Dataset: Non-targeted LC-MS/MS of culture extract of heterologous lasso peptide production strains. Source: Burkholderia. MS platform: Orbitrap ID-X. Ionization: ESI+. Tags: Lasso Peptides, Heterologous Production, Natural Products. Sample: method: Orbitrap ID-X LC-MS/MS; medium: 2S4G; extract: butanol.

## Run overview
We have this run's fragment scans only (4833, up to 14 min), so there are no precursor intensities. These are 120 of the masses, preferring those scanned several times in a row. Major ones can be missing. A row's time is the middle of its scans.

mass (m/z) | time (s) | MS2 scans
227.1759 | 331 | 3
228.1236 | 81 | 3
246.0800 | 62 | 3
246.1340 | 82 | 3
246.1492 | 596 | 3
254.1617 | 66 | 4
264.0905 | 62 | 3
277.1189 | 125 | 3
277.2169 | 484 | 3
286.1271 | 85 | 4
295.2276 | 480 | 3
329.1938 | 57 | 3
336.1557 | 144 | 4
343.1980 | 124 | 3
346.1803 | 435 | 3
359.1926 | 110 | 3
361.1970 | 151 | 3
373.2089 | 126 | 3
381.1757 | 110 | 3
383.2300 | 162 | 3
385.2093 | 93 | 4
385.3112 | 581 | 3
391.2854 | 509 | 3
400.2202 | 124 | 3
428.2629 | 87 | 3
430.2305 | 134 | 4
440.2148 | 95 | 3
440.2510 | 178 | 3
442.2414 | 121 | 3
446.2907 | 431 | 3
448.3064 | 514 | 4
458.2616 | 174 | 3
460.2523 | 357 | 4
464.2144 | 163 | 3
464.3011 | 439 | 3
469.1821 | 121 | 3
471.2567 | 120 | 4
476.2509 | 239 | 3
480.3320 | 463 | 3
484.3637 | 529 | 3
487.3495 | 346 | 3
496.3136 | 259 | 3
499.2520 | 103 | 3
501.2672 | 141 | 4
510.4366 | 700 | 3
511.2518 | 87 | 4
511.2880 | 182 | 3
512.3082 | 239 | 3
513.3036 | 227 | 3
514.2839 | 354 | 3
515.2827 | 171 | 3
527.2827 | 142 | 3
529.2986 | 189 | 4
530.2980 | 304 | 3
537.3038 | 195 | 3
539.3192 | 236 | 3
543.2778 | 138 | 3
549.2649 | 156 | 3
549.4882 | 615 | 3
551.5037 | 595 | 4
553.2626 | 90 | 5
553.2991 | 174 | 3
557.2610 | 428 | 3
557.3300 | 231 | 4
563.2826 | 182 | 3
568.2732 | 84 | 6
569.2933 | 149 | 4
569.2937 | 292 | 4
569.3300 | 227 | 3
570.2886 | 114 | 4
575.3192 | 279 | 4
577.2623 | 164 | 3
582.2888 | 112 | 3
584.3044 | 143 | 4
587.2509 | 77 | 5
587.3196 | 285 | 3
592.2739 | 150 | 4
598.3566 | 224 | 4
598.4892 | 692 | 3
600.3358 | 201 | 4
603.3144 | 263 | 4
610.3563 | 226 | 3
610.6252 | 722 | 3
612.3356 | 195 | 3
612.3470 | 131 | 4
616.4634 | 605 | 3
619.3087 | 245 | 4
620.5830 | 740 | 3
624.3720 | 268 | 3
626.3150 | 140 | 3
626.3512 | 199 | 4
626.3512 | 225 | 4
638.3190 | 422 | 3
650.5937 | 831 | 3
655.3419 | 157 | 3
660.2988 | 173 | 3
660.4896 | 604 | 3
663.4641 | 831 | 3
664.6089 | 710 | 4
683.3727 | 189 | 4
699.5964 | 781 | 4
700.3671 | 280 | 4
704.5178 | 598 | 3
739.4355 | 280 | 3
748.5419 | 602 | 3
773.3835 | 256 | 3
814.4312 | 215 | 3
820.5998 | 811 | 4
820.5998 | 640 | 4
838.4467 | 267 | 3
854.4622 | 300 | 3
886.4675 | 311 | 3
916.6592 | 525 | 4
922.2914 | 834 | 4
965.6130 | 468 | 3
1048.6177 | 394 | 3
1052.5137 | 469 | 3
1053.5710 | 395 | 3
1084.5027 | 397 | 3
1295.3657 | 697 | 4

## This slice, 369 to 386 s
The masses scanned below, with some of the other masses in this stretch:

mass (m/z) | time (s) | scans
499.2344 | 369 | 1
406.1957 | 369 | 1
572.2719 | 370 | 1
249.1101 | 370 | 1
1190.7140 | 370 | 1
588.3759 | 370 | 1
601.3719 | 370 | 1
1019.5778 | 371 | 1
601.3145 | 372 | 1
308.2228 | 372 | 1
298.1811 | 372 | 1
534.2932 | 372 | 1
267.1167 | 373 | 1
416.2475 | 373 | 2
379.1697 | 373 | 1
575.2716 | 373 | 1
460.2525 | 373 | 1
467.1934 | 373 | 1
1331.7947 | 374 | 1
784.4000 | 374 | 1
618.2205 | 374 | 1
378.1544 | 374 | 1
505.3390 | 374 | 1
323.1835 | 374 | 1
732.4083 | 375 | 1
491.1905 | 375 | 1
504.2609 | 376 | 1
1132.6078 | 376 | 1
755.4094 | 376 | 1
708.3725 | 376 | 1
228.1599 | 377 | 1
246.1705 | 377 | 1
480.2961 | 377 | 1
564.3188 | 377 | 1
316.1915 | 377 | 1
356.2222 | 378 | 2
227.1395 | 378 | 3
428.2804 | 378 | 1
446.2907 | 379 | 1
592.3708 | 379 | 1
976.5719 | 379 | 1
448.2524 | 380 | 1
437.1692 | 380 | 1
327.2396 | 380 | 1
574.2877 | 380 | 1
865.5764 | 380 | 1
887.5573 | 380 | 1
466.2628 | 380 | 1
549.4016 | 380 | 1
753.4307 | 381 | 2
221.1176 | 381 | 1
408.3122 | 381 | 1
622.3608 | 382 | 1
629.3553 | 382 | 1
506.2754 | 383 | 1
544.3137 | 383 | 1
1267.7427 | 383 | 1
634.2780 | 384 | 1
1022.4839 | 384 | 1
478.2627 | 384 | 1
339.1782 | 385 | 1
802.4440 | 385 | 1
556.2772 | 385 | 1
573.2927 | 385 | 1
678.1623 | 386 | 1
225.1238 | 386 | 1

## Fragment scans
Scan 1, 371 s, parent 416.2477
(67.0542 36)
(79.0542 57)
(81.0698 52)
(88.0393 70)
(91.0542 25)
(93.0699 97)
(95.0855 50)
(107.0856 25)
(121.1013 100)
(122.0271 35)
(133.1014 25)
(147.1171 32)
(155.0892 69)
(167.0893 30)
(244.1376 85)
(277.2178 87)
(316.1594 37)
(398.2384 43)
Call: Ion C21H38NO5S+, likely [M+H]+ of C21H37NO5S; structure open. (p = 0.80).
Ranked candidates for C21H37NO5S [M+H]+:
- CCCCCC(O)C(C=C=CCCCCCCCC(=O)O)SCC(N)C(=O)O (in silico) 0.10
- none of these 0.90
Fragment ions:
- 244.1376: C12H22NO2S+
- 167.0893: C10H15S+
- 155.0892: C9H15S+
- 147.1171: C11H15+
- 133.1014: C10H13+
- 122.0271: C3H8NO2S+
- 121.1013: C9H13+
- 107.0856: C8H11+
- 95.0855: C7H11+
- 93.0699: C7H9+
- 91.0542: C7H7+
- 88.0393: C3H6NO2+
- 81.0698: C6H9+
- 79.0542: C6H7+
- 67.0542: C5H7+

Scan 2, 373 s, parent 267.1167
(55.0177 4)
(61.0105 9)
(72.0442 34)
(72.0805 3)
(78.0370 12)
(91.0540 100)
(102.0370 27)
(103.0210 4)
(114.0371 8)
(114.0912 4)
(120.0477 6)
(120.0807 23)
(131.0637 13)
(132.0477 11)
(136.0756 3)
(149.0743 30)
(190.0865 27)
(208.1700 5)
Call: [M+H]+ of C13H18N2O2S; best candidate, uncertain: 3-[(2-phenylacetyl)amino]-N-(2-sulfanylethyl)propanamide, O=C(CCNC(=O)Cc1ccccc1)NCCS. (p = 0.64).
Ranked candidates for C13H18N2O2S [M+H]+:
- 3-[(2-phenylacetyl)amino]-N-(2-sulfanylethyl)propanamide, O=C(CCNC(=O)Cc1ccccc1)NCCS 0.64
- none of these 0.36
Fragment ions:
- 190.0865: C11H12NO2+ (loss of C2H7NS)
- 149.0743: C5H13N2OS+
- 132.0477: C5H10NOS+
- 131.0637: C5H11N2S+
- 120.0807: C8H10N+
- 120.0477: C4H10NOS+
- 114.0371: C5H8NS+
- 102.0370: C4H8NS+
- 91.0540: C7H7+
- 78.0370: C2H8NS+
- 72.0442: C3H6NO+
- 61.0105: C2H5S+
- 55.0177: C3H3O+

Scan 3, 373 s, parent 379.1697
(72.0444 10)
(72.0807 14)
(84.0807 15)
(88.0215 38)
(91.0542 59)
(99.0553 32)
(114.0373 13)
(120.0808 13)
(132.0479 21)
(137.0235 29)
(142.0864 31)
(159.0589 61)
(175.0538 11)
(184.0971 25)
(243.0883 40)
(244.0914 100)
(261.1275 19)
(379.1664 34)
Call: The ion is C19H27N2O4S+. (p = 0.91).
Ranked candidates for C19H28N2O5S [M+H-H2O]+:
- CC(C)(CO)C(O)C(=O)NCCC(=O)NCCSC(=O)Cc1ccccc1 (in silico) 0.13
- none of these 0.87
Fragment ions:
- 379.1664: C19H27N2O4S+ (precursor)
- 261.1275: C11H21N2O3S+
- 244.0914: C15H16OS+•
- 243.0883: C14H13NO3+•
- 184.0971: C9H14NO3+
- 159.0589: C6H11N2OS+
- 142.0864: C7H12NO2+
- 137.0235: C7H5O3+
- 132.0479: C5H10NOS+
- 120.0808: C8H10N+
- 114.0373: C5H8NS+
- 99.0553: C4H7N2O+
- 91.0542: C7H7+
- 88.0215: C3H6NS+
- 84.0807: C5H10N+
- 72.0807: C4H10N+
- 72.0444: C3H6NO+

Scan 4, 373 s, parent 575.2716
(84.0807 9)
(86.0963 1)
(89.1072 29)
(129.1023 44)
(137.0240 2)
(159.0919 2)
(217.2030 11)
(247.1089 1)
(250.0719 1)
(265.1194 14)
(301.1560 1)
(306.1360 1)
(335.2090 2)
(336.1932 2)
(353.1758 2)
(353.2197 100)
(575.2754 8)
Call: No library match. No confident formula. Low-mass fragments fit 129.1023 C6H13N2O+, 89.1072 C4H13N2+, 84.0807 C5H10N+.

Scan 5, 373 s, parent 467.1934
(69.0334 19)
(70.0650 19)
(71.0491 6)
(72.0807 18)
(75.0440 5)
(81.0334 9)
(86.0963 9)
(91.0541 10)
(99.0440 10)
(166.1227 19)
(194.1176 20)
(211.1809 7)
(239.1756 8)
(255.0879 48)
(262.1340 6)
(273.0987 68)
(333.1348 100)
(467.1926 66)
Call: Tentatively Cc1cc2nc3c(=O)n(Cc4ccccc4)c(=O)nc-3n(CC(O)C(O)C(O)CO)c2cc1C or a related isomer (C24H26N4O6, [M+H]+). (p = 0.51). Likely class: Pteridines and derivatives.
Ranked candidates for C24H26N4O6 [M+H]+:
- Cc1cc2nc3c(=O)n(Cc4ccccc4)c(=O)nc-3n(CC(O)C(O)C(O)CO)c2cc1C 0.41
- none of these 0.59
Fragment ions:
- 467.1926: C24H27N4O6+ (precursor)
- 273.0987: C13H13N4O3+
- 262.1340: C17H16N3+
- 255.0879: C13H11N4O2+
- 194.1176: C11H16NO2+
- 166.1227: C10H16NO+
- 99.0440: C5H7O2+
- 91.0541: C7H7+
- 86.0963: C5H12N+
- 81.0334: C5H5O+
- 75.0440: C3H7O2+
- 72.0807: C4H10N+
- 71.0491: C4H7O+
- 70.0650: C4H8N+
- 69.0334: C4H5O+

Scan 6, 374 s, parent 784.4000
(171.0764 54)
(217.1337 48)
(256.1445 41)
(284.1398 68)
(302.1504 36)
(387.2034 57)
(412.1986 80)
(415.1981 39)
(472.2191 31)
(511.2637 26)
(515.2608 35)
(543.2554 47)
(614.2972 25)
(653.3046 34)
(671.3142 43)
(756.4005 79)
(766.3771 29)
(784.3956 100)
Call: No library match. No confident formula. Low-mass fragments fit 171.0764 C7H11N2O3+.

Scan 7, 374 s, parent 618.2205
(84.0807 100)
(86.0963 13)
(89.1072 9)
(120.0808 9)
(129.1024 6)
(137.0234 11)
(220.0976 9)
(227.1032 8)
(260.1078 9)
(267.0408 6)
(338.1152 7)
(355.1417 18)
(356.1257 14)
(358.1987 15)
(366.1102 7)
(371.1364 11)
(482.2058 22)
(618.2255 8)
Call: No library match. No confident formula. Low-mass fragments fit 129.1024 C6H13N2O+, 120.0808 C8H10N+, 89.1072 C4H13N2+, 86.0963 C5H12N+, 84.0807 C5H10N+. Often a marker: 84.0807 (lysine or pipecolate immonium); isomers are possible.

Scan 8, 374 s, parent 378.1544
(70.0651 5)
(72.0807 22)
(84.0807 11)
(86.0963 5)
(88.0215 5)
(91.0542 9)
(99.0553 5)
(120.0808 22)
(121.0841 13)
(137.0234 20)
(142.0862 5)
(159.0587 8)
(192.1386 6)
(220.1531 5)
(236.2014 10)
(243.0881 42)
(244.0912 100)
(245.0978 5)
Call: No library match. No confident formula. Low-mass fragments fit 120.0808 C8H10N+, 99.0553 C4H7N2O+, 91.0542 C7H7+, 84.0807 C5H10N+, 72.0807 C4H10N+, 70.0651 C4H8N+. Often a marker: 120.0808 (phenylalanine immonium); isomers are possible.

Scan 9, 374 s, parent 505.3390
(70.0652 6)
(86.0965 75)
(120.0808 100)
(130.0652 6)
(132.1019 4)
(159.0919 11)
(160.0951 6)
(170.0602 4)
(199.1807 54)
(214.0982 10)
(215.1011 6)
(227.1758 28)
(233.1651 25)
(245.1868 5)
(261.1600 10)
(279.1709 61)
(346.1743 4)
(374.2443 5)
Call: Tentatively CC(C)CC(N)C(=O)NC(CC(C)C)C(=O)NC(CC(C)C)C(=O)NC(Cc1ccccc1)C(=O)O or a related isomer (C27H44N4O5, [M+H]+). (p = 0.52). Likely class: Polypeptides.
Ranked candidates for C27H44N4O5 [M+H]+:
- CC(C)CC(N)C(=O)NC(CC(C)C)C(=O)NC(CC(C)C)C(=O)NC(Cc1ccccc1)C(=O)O 0.15
- CCC(C)C(N)C(=O)NC(C(=O)NC(C(=O)NC(Cc1ccccc1)C(=O)O)C(C)CC)C(C)CC 0.06
- none of these 0.79
Fragment ions:
- 374.2443: C21H32N3O3+
- 279.1709: C15H23N2O3+
- 261.1600: C15H21N2O2+
- 245.1868: C12H25N2O3+
- 233.1651: C14H21N2O+
- 227.1758: C12H23N2O2+
- 214.0982: C12H12N3O+
- 199.1807: C11H23N2O+
- 170.0602: C11H8NO+
- 159.0919: C10H11N2+
- 132.1019: C6H14NO2+
- 130.0652: C9H8N+
- 120.0808: C8H10N+
- 86.0965: C5H12N+
- 70.0652: C4H8N+

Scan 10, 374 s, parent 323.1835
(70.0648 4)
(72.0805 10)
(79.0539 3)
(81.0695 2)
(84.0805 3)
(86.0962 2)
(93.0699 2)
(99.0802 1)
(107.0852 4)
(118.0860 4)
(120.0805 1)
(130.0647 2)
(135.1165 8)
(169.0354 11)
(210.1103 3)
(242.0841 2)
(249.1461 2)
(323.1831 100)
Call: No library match. No confident formula. Low-mass fragments fit 135.1165 C10H15+, 130.0647 C9H8N+, 120.0805 C8H10N+, 118.0860 C5H12NO2+, 107.0852 C8H11+, 99.0802 C6H11O+, 93.0699 C7H9+, 86.0962 C5H12N+, 84.0805 C5H10N+, 81.0695 C6H9+, 79.0539 C6H7+, 72.0805 C4H10N+, 70.0648 C4H8N+. Often a marker: 130.0647 (indole methylene), 86.0962 (leucine or isoleucine immonium), 84.0805 (lysine or pipecolate immonium); isomers are possible.

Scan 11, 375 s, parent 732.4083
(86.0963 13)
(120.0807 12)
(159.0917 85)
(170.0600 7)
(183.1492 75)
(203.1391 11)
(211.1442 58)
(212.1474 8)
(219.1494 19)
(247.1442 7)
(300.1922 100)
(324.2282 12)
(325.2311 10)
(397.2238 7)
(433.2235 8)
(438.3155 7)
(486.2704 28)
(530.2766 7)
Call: Ion formula probably C39H54N7O7+. (p = 0.65).
Fragment ions:
- 530.2766: C30H36N5O4+
- 486.2704: C25H36N5O5+
- 438.3155: C32H40N+
- 324.2282: C17H30N3O3+
- 247.1442: C14H19N2O2+
- 219.1494: C13H19N2O+
- 211.1442: C11H19N2O2+
- 203.1391: C9H19N2O3+
- 183.1492: C10H19N2O+
- 170.0600: C11H8NO+
- 159.0917: C10H11N2+
- 120.0807: C8H10N+
- 86.0963: C5H12N+

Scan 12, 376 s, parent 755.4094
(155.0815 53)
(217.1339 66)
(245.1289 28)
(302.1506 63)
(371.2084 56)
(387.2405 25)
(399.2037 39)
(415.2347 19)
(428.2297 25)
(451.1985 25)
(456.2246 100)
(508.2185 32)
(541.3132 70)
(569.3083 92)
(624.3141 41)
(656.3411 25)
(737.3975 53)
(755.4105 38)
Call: Ion C37H55N8O9+, likely [M+H]+ of C37H54N8O9; structure open. (p = 0.99). Likely class: Carboxylic acids and derivatives.
Fragment ions:
- 755.4105: C37H55N8O9+ (precursor)
- 737.3975: C37H53N8O8+ (loss of H2O)
- 656.3411: C32H46N7O8+ (loss of C5H9NO)
- 624.3141: C31H42N7O7+
- 569.3083: C29H41N6O6+
- 508.2185: C26H30N5O6+
- 451.1985: C24H27N4O5+
- 371.2084: C20H27N4O3+
- 302.1506: C16H20N3O3+
- 245.1289: C14H17N2O2+
- 217.1339: C13H17N2O+
- 155.0815: C7H11N2O2+

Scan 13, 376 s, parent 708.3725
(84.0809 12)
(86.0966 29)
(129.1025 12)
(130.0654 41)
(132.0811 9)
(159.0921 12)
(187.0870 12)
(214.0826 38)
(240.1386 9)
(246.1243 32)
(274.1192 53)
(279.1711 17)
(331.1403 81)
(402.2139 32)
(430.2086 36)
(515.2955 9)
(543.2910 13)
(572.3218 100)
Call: Ion C36H50N7O8+, likely [M+H]+ of C36H49N7O8; structure open. (p = 0.99). Likely class: Polypeptides.
Fragment ions:
- 543.2910: C27H39N6O6+
- 430.2086: C21H28N5O5+
- 279.1711: C15H23N2O3+
- 274.1192: C14H16N3O3+
- 246.1243: C13H16N3O2+
- 240.1386: C16H18NO+
- 214.0826: C8H12N3O4+
- 187.0870: C11H11N2O+
- 159.0921: C10H11N2+
- 132.0811: C9H10N+
- 130.0654: C9H8N+
- 129.1025: C6H13N2O+
- 86.0966: C5H12N+
- 84.0809: C5H10N+

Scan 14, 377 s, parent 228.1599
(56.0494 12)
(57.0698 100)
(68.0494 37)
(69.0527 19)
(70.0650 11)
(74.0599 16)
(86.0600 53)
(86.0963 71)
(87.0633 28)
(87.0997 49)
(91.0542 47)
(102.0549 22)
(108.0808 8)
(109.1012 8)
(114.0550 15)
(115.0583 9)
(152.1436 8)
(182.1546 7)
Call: The ion is C12H22NO3+. Another ion of the same compound would help confirm this. (p = 0.97).
Fragment ions:
- 182.1546: C11H20NO+ (loss of CH2O2)
- 152.1436: C10H18N+ (loss of C2H4O3)
- 114.0550: C5H8NO2+
- 109.1012: C8H13+
- 108.0808: C7H10N+
- 102.0549: C4H8NO2+
- 91.0542: C7H7+
- 86.0963: C5H12N+
- 86.0600: C4H8NO+
- 74.0599: C3H8NO+
- 70.0650: C4H8N+
- 68.0494: C4H6N+
- 57.0698: C4H9+
- 56.0494: C3H6N+

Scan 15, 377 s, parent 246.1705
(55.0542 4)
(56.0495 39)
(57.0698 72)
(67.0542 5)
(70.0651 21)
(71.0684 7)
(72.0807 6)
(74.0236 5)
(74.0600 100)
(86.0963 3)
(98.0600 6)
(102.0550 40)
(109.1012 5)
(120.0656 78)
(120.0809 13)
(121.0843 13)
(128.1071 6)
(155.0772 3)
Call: The ion is C12H24NO4+. (p = 1.00). Likely class: Carboxylic acids and derivatives.
Fragment ions:
- 128.1071: C7H14NO+
- 120.0809: C8H10N+
- 120.0656: C4H10NO3+
- 109.1012: C8H13+
- 102.0550: C4H8NO2+
- 98.0600: C5H8NO+
- 74.0600: C3H8NO+
- 74.0236: C2H4NO2+
- 72.0807: C4H10N+
- 70.0651: C4H8N+
- 67.0542: C5H7+
- 57.0698: C4H9+
- 56.0495: C3H6N+
- 55.0542: C4H7+

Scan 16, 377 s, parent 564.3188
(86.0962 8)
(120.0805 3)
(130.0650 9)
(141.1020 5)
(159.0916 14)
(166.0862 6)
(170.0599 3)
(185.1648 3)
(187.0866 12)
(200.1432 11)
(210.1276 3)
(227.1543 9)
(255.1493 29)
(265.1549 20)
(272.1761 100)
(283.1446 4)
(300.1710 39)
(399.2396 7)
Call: Ion C31H42N5O5+, likely [M+H]+ of C31H41N5O5; structure open. (p = 1.00). Likely class: Polypeptides.
Fragment ions:
- 399.2396: C22H31N4O3+
- 300.1710: C17H22N3O2+
- 272.1761: C16H22N3O+
- 265.1549: C14H21N2O3+
- 255.1493: C16H19N2O+
- 227.1543: C15H19N2+
- 200.1432: C14H18N+
- 187.0866: C11H11N2O+
- 166.0862: C9H12NO2+
- 159.0916: C10H11N2+
- 141.1020: C7H13N2O+
- 130.0650: C9H8N+
- 86.0962: C5H12N+

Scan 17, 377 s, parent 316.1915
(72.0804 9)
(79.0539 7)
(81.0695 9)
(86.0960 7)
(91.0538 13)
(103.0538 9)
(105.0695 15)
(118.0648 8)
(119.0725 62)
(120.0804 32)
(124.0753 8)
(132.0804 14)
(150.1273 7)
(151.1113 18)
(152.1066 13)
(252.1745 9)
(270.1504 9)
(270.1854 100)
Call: Ion C19H26NO3+, likely [M+H]+ of C19H25NO3; structure open. (p = 0.87). Likely class: Carboxylic acids and derivatives.
Fragment ions:
- 270.1854: C18H24NO+ (loss of CH2O2)
- 252.1745: C18H22N+ (loss of CH2O2 + H2O)
- 152.1066: C9H14NO+
- 151.1113: C10H15O+
- 150.1273: C10H16N+
- 132.0804: C9H10N+
- 124.0753: C7H10NO+
- 120.0804: C8H10N+
- 119.0725: C8H9N+•
- 118.0648: C8H8N+
- 105.0695: C8H9+
- 103.0538: C8H7+
- 91.0538: C7H7+
- 86.0960: C5H12N+
- 81.0695: C6H9+
- 79.0539: C6H7+
- 72.0804: C4H10N+

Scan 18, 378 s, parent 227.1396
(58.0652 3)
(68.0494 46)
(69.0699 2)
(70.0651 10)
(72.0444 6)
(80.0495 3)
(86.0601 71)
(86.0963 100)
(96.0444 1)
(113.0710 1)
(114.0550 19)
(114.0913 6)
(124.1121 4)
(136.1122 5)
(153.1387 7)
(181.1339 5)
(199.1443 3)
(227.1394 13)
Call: C11H18N2O3, [M+H]+: cyclo(L-Leu-L-4-Hyp) or an isomer (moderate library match). CC(C)CC1NC(=O)C2CC(O)CN2C1=O. Belongs to Organic acids and derivatives > Carboxylic acids and derivatives.
Fragment ions:
- 227.1394: C11H19N2O3+ (precursor)
- 199.1443: C10H19N2O2+ (loss of CO)
- 181.1339: C10H17N2O+ (loss of CH2O2)
- 153.1387: C9H17N2+ (loss of C2H2O3)
- 136.1122: C9H14N+ (loss of C2H5NO3)
- 124.1121: C8H14N+
- 114.0913: C6H12NO+
- 114.0550: C5H8NO2+
- 96.0444: C5H6NO+
- 86.0963: C5H12N+
- 86.0601: C4H8NO+
- 80.0495: C5H6N+
- 72.0444: C3H6NO+
- 70.0651: C4H8N+
- 69.0699: C5H9+
- 68.0494: C4H6N+
- 58.0652: C3H8N+

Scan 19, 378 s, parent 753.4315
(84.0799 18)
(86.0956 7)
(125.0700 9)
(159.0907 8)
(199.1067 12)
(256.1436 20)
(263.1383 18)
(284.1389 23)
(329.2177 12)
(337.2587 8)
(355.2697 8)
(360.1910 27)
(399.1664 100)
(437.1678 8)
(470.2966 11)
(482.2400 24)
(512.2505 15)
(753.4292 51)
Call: Ion C38H57N8O8+, likely [M+H]+ of C38H56N8O8; structure open. (p = 0.95).
Fragment ions:
- 753.4292: C38H57N8O8+ (precursor)
- 512.2505: C26H34N5O6+
- 482.2400: C25H32N5O5+
- 470.2966: C22H40N5O6+
- 360.1910: C19H26N3O4+
- 355.2697: C18H35N4O3+
- 329.2177: C15H29N4O4+
- 284.1389: C16H18N3O2+
- 263.1383: C14H19N2O3+
- 199.1067: C7H13N5O2+•
- 86.0956: C5H12N+
- 84.0799: C5H10N+

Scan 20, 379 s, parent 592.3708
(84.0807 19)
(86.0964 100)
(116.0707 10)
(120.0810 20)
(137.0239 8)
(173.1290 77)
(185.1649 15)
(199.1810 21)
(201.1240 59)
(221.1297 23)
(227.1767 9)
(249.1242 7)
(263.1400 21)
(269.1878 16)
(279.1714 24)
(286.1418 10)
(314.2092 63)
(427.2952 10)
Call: Ion C30H50N5O7+, likely [M+H]+ of C30H49N5O7; structure open. (p = 0.78).
Fragment ions:
- 427.2952: C26H39N2O3+
- 279.1714: C15H23N2O3+
- 269.1878: C17H23N3+•
- 263.1400: C14H19N2O3+
- 249.1242: C13H17N2O3+
- 201.1240: C9H17N2O3+
- 199.1810: C11H23N2O+
- 185.1649: C10H21N2O+
- 173.1290: C8H17N2O2+
- 137.0239: C7H5O3+
- 120.0810: C8H10N+
- 116.0707: C5H10NO2+
- 86.0964: C5H12N+
- 84.0807: C5H10N+

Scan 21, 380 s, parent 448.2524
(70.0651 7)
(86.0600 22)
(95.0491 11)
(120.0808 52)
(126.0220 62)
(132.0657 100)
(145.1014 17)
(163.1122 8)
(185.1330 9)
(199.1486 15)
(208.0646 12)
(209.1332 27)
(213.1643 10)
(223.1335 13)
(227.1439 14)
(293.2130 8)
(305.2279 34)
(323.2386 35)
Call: The ion is C25H38NO4S+. Another ion of the same compound would help confirm this. (p = 0.93).
Fragment ions:
- 227.1439: C16H19O+
- 223.1335: C13H19O3+
- 213.1643: C16H21+
- 209.1332: C16H17+
- 208.0646: C7H14NO4S+
- 199.1486: C15H19+
- 185.1330: C14H17+
- 163.1122: C11H15O+
- 145.1014: C11H13+
- 132.0657: C5H10NO3+
- 126.0220: C2H8NO3S+
- 120.0808: C8H10N+
- 95.0491: C6H7O+
- 86.0600: C4H8NO+
- 70.0651: C4H8N+

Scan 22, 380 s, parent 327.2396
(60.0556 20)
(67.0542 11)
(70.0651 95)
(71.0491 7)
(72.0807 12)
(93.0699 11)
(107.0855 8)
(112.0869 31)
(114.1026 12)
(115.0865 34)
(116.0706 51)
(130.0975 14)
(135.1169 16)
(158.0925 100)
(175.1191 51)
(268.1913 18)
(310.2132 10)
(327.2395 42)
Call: Ion C16H31N4O3+, likely [M+H]+ of C16H30N4O3; structure open. (p = 0.95). Likely class: Carboxylic acids and derivatives.
Fragment ions:
- 327.2395: C16H31N4O3+ (precursor)
- 310.2132: C16H28N3O3+ (loss of NH3)
- 268.1913: C15H26NO3+ (loss of CH5N3)
- 175.1191: C6H15N4O2+
- 158.0925: C6H12N3O2+
- 135.1169: C10H15+
- 130.0975: C5H12N3O+
- 116.0706: C5H10NO2+
- 115.0865: C5H11N2O+
- 114.1026: C5H12N3+
- 112.0869: C5H10N3+
- 107.0855: C8H11+
- 93.0699: C7H9+
- 72.0807: C4H10N+
- 71.0491: C4H7O+
- 70.0651: C4H8N+
- 67.0542: C5H7+

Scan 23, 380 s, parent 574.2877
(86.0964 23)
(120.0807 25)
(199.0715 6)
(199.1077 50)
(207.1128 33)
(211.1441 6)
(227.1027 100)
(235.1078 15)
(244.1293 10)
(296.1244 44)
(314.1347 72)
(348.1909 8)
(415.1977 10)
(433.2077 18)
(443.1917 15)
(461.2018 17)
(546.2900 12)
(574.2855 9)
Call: Ion C28H40N5O8+, likely [M+H]+ of C28H39N5O8; structure open. (p = 0.99). Likely class: Carboxylic acids and derivatives.
Ranked candidates for C28H39N5O8 [M+H]+:
- CCC(C)C1NC(=O)C(Cc2ccccc2)NC(=O)C(CO)NC(=O)C(CCC(=O)O)NC(=O)C2CCCN2C1=O (in silico) 0.09
- CC(C)CC1NC(=O)C(Cc2ccccc2)NC(=O)C(CO)NC(=O)C(CCC(=O)O)NC(=O)C2CCCN2C1=O (in silico) 0.03
- none of these 0.88
Fragment ions:
- 574.2855: C28H40N5O8+ (precursor)
- 461.2018: C22H29N4O7+
- 443.1917: C22H27N4O6+
- 433.2077: C21H29N4O6+
- 415.1977: C21H27N4O5+
- 348.1909: C18H26N3O4+
- 314.1347: C13H20N3O6+
- 296.1244: C13H18N3O5+
- 244.1293: C10H18N3O4+
- 235.1078: C12H15N2O3+
- 227.1027: C10H15N2O4+
- 211.1441: C11H19N2O2+
- 207.1128: C11H15N2O2+
- 199.1077: C9H15N2O3+
- 199.0715: C8H11N2O4+
- 120.0807: C8H10N+
- 86.0964: C5H12N+

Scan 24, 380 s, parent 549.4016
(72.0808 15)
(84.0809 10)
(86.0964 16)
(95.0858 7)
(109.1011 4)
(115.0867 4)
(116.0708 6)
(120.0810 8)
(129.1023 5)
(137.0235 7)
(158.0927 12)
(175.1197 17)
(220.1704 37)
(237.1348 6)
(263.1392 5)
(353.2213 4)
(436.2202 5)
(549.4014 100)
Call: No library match. Tentative formulas, best first: C30H53N4O5+, score 0.14. Low-mass fragments fit 158.0927 C6H12N3O2+, 129.1023 C6H13N2O+, 120.0810 C8H10N+, 116.0708 C5H10NO2+, 115.0867 C5H11N2O+, 109.1011 C8H13+, 95.0858 C7H11+, 86.0964 C5H12N+, 84.0809 C5H10N+, 72.0808 C4H10N+. Often a marker: 120.0810 (phenylalanine immonium), 86.0964 (leucine or isoleucine immonium), 84.0809 (lysine or pipecolate immonium); isomers are possible.

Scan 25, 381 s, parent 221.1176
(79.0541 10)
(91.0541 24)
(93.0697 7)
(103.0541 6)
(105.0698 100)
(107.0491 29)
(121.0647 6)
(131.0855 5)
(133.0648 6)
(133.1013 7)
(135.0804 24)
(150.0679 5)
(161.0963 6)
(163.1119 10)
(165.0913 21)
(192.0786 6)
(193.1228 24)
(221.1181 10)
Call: The ion is C13H17O3+. (p = 1.00).
Fragment ions:
- 221.1181: C13H17O3+ (precursor)
- 193.1228: C12H17O2+ (loss of CO)
- 165.0913: C10H13O2+ (loss of C3H4O)
- 163.1119: C11H15O+ (loss of C2H2O2)
- 161.0963: C11H13O+ (loss of C2H4O2)
- 135.0804: C9H11O+ (loss of C4H6O2)
- 133.1013: C10H13+ (loss of C3H4O3)
- 133.0648: C9H9O+ (loss of C4H8O2)
- 131.0855: C10H11+ (loss of C3H6O3)
- 121.0647: C8H9O+
- 107.0491: C7H7O+
- 105.0698: C8H9+
- 103.0541: C8H7+
- 93.0697: C7H9+
- 91.0541: C7H7+
- 79.0541: C6H7+

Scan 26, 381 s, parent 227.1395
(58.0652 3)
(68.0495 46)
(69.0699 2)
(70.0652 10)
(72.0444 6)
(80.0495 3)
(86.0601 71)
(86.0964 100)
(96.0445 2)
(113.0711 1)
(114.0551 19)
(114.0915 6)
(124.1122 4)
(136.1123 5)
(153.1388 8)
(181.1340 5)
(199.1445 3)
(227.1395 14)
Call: Level 2: cyclo(L-Leu-L-4-Hyp) | C11H18N2O3 | [M+H]+ | C12CC(O)CN1C(=O)C(CC(C)C)NC2=O Regioisomers cannot be ruled out by MS2. Class: Organic acids and derivatives / Carboxylic acids and derivatives.
Fragment ions:
- 227.1395: C11H19N2O3+ (precursor)
- 199.1445: C10H19N2O2+ (loss of CO)
- 181.1340: C10H17N2O+ (loss of CH2O2)
- 153.1388: C9H17N2+ (loss of C2H2O3)
- 136.1123: C9H14N+ (loss of C2H5NO3)
- 124.1122: C8H14N+
- 114.0915: C6H12NO+
- 114.0551: C5H8NO2+
- 96.0445: C5H6NO+
- 86.0964: C5H12N+
- 86.0601: C4H8NO+
- 80.0495: C5H6N+
- 72.0444: C3H6NO+
- 70.0652: C4H8N+
- 69.0699: C5H9+
- 68.0495: C4H6N+
- 58.0652: C3H8N+

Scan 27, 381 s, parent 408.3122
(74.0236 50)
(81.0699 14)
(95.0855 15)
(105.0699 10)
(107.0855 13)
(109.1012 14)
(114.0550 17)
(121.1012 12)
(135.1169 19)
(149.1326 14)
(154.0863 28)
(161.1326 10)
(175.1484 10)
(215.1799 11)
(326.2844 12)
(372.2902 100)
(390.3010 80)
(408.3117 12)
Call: Ion C24H42NO4+, likely [M+H]+ of C24H41NO4; structure open. (p = 0.98). Likely class: Steroids and steroid derivatives.
Ranked candidates for C24H41NO4 [M+H]+:
- CC(CC(N)C(=O)O)C1CCC2C3CCC4CC(O)CCC4(C)C3CC(O)C12C (in silico) 0.05
- CC(CC(N)C(=O)O)C1CCC2C3C(O)CC4CCCCC4(C)C3CC(O)C12C 0.04
- CC(CC(N)C(=O)O)C1CCC2C3C(O)CC4CC(O)CCC4(C)C3CCC12C (in silico) 0.04
- none of these 0.87
Fragment ions:
- 408.3117: C24H42NO4+ (precursor)
- 390.3010: C24H40NO3+ (loss of H2O)
- 372.2902: C24H38NO2+ (loss of 2 H2O)
- 326.2844: C23H36N+
- 215.1799: C16H23+
- 175.1484: C13H19+
- 161.1326: C12H17+
- 154.0863: C8H12NO2+
- 149.1326: C11H17+
- 135.1169: C10H15+
- 121.1012: C9H13+
- 114.0550: C5H8NO2+
- 109.1012: C8H13+
- 107.0855: C8H11+
- 105.0699: C8H9+
- 95.0855: C7H11+
- 81.0699: C6H9+
- 74.0236: C2H4NO2+

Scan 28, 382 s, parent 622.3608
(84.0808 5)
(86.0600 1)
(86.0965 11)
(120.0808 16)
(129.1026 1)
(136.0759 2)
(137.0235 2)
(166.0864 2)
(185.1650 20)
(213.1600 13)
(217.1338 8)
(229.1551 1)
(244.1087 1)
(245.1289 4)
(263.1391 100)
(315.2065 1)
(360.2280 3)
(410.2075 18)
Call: Ion formula probably C34H48N5O6+. (p = 0.83).
Fragment ions:
- 410.2075: C23H28N3O4+
- 263.1391: C14H19N2O3+
- 245.1289: C14H17N2O2+
- 217.1338: C13H17N2O+
- 213.1600: C11H21N2O2+
- 185.1650: C10H21N2O+
- 120.0808: C8H10N+
- 86.0965: C5H12N+
- 84.0808: C5H10N+

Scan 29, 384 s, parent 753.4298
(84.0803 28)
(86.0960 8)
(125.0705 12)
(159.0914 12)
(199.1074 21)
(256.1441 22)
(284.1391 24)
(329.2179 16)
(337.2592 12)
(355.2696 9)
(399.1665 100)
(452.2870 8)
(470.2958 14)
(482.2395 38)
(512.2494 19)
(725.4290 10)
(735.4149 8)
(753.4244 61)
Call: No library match. No confident formula. Low-mass fragments fit 159.0914 C10H11N2+, 86.0960 C5H12N+, 84.0803 C5H10N+. Often a marker: 84.0803 (lysine or pipecolate immonium); isomers are possible.

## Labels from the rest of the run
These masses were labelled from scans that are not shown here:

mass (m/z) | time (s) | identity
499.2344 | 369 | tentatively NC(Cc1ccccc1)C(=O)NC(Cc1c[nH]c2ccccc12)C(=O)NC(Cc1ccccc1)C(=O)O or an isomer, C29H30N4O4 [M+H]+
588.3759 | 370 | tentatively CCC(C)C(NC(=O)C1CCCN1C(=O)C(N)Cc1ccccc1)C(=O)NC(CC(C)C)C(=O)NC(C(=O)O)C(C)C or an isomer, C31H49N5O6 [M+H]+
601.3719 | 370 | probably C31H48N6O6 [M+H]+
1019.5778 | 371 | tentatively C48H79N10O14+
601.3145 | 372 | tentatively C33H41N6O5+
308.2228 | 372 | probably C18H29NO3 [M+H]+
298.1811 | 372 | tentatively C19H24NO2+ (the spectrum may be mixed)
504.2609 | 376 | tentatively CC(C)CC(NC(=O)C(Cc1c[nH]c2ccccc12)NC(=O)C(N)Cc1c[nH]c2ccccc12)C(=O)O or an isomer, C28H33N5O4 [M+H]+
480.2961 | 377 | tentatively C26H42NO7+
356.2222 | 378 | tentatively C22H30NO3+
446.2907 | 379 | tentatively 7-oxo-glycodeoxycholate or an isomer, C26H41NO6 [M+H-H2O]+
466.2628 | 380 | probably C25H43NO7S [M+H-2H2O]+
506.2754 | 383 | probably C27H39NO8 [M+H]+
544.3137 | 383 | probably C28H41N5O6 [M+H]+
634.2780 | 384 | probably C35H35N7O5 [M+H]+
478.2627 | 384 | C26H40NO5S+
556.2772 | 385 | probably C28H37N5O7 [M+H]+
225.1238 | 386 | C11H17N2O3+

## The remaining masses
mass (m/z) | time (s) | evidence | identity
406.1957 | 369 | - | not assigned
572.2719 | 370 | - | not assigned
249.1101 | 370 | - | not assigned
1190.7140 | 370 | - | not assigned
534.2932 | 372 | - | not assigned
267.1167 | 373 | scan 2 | tentatively 3-[(2-phenylacetyl)amino]-N-(2-sulfanylethyl)propanamide, C13H18N2O2S [M+H]+
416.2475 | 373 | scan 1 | probably C21H37NO5S [M+H]+
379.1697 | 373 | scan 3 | C19H27N2O4S+
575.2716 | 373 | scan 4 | not assigned
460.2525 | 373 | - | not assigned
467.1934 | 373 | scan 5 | tentatively Cc1cc2nc3c(=O)n(Cc4ccccc4)c(=O)nc-3n(CC(O)C(O)C(O)CO)c2cc1C or an isomer, C24H26N4O6 [M+H]+
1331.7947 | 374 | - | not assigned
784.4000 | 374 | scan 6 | not assigned
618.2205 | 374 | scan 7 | not assigned
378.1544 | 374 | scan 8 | not assigned
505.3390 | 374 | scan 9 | tentatively CC(C)CC(N)C(=O)NC(CC(C)C)C(=O)NC(CC(C)C)C(=O)NC(Cc1ccccc1)C(=O)O or an isomer, C27H44N4O5 [M+H]+
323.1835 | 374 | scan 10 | not assigned
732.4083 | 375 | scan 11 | tentatively C39H54N7O7+
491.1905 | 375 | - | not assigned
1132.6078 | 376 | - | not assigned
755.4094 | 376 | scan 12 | probably C37H54N8O9 [M+H]+
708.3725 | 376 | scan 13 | probably C36H49N7O8 [M+H]+
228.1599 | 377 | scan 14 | probably C12H22NO3+
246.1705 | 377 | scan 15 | C12H24NO4+
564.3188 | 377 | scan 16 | probably C31H41N5O5 [M+H]+
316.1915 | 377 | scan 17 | probably C19H25NO3 [M+H]+
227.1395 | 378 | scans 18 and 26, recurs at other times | putatively cyclo(L-Leu-L-4-Hyp) or an isomer, C11H18N2O3 [M+H]+ (perhaps background, or a peak's tail)
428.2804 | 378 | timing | probably [M+H-2H2O]+ of the molecule that gives 446.2907 (tentatively 7-oxo-glycodeoxycholate or an isomer)
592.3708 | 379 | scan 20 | probably C30H49N5O7 [M+H]+
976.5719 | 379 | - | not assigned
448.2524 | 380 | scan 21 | probably C25H38NO4S+
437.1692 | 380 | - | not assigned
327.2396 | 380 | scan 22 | probably C16H30N4O3 [M+H]+
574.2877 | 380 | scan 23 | probably C28H39N5O8 [M+H]+
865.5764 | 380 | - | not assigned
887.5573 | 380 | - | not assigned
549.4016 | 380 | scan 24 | not assigned
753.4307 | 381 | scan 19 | probably C38H56N8O8 [M+H]+
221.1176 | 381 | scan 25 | C13H17O3+
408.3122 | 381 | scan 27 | probably C24H41NO4 [M+H]+
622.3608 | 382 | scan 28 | tentatively C34H48N5O6+
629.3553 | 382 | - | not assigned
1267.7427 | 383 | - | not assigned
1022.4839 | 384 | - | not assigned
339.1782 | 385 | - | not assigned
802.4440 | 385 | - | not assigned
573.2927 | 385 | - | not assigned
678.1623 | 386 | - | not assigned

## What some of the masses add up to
- At 379 s, 2 masses probably come from one molecule, tentatively 7-oxo-glycodeoxycholate or an isomer (C26H41NO6): 446.2907 [M+H-H2O]+ and 428.2804 [M+H-2H2O]+.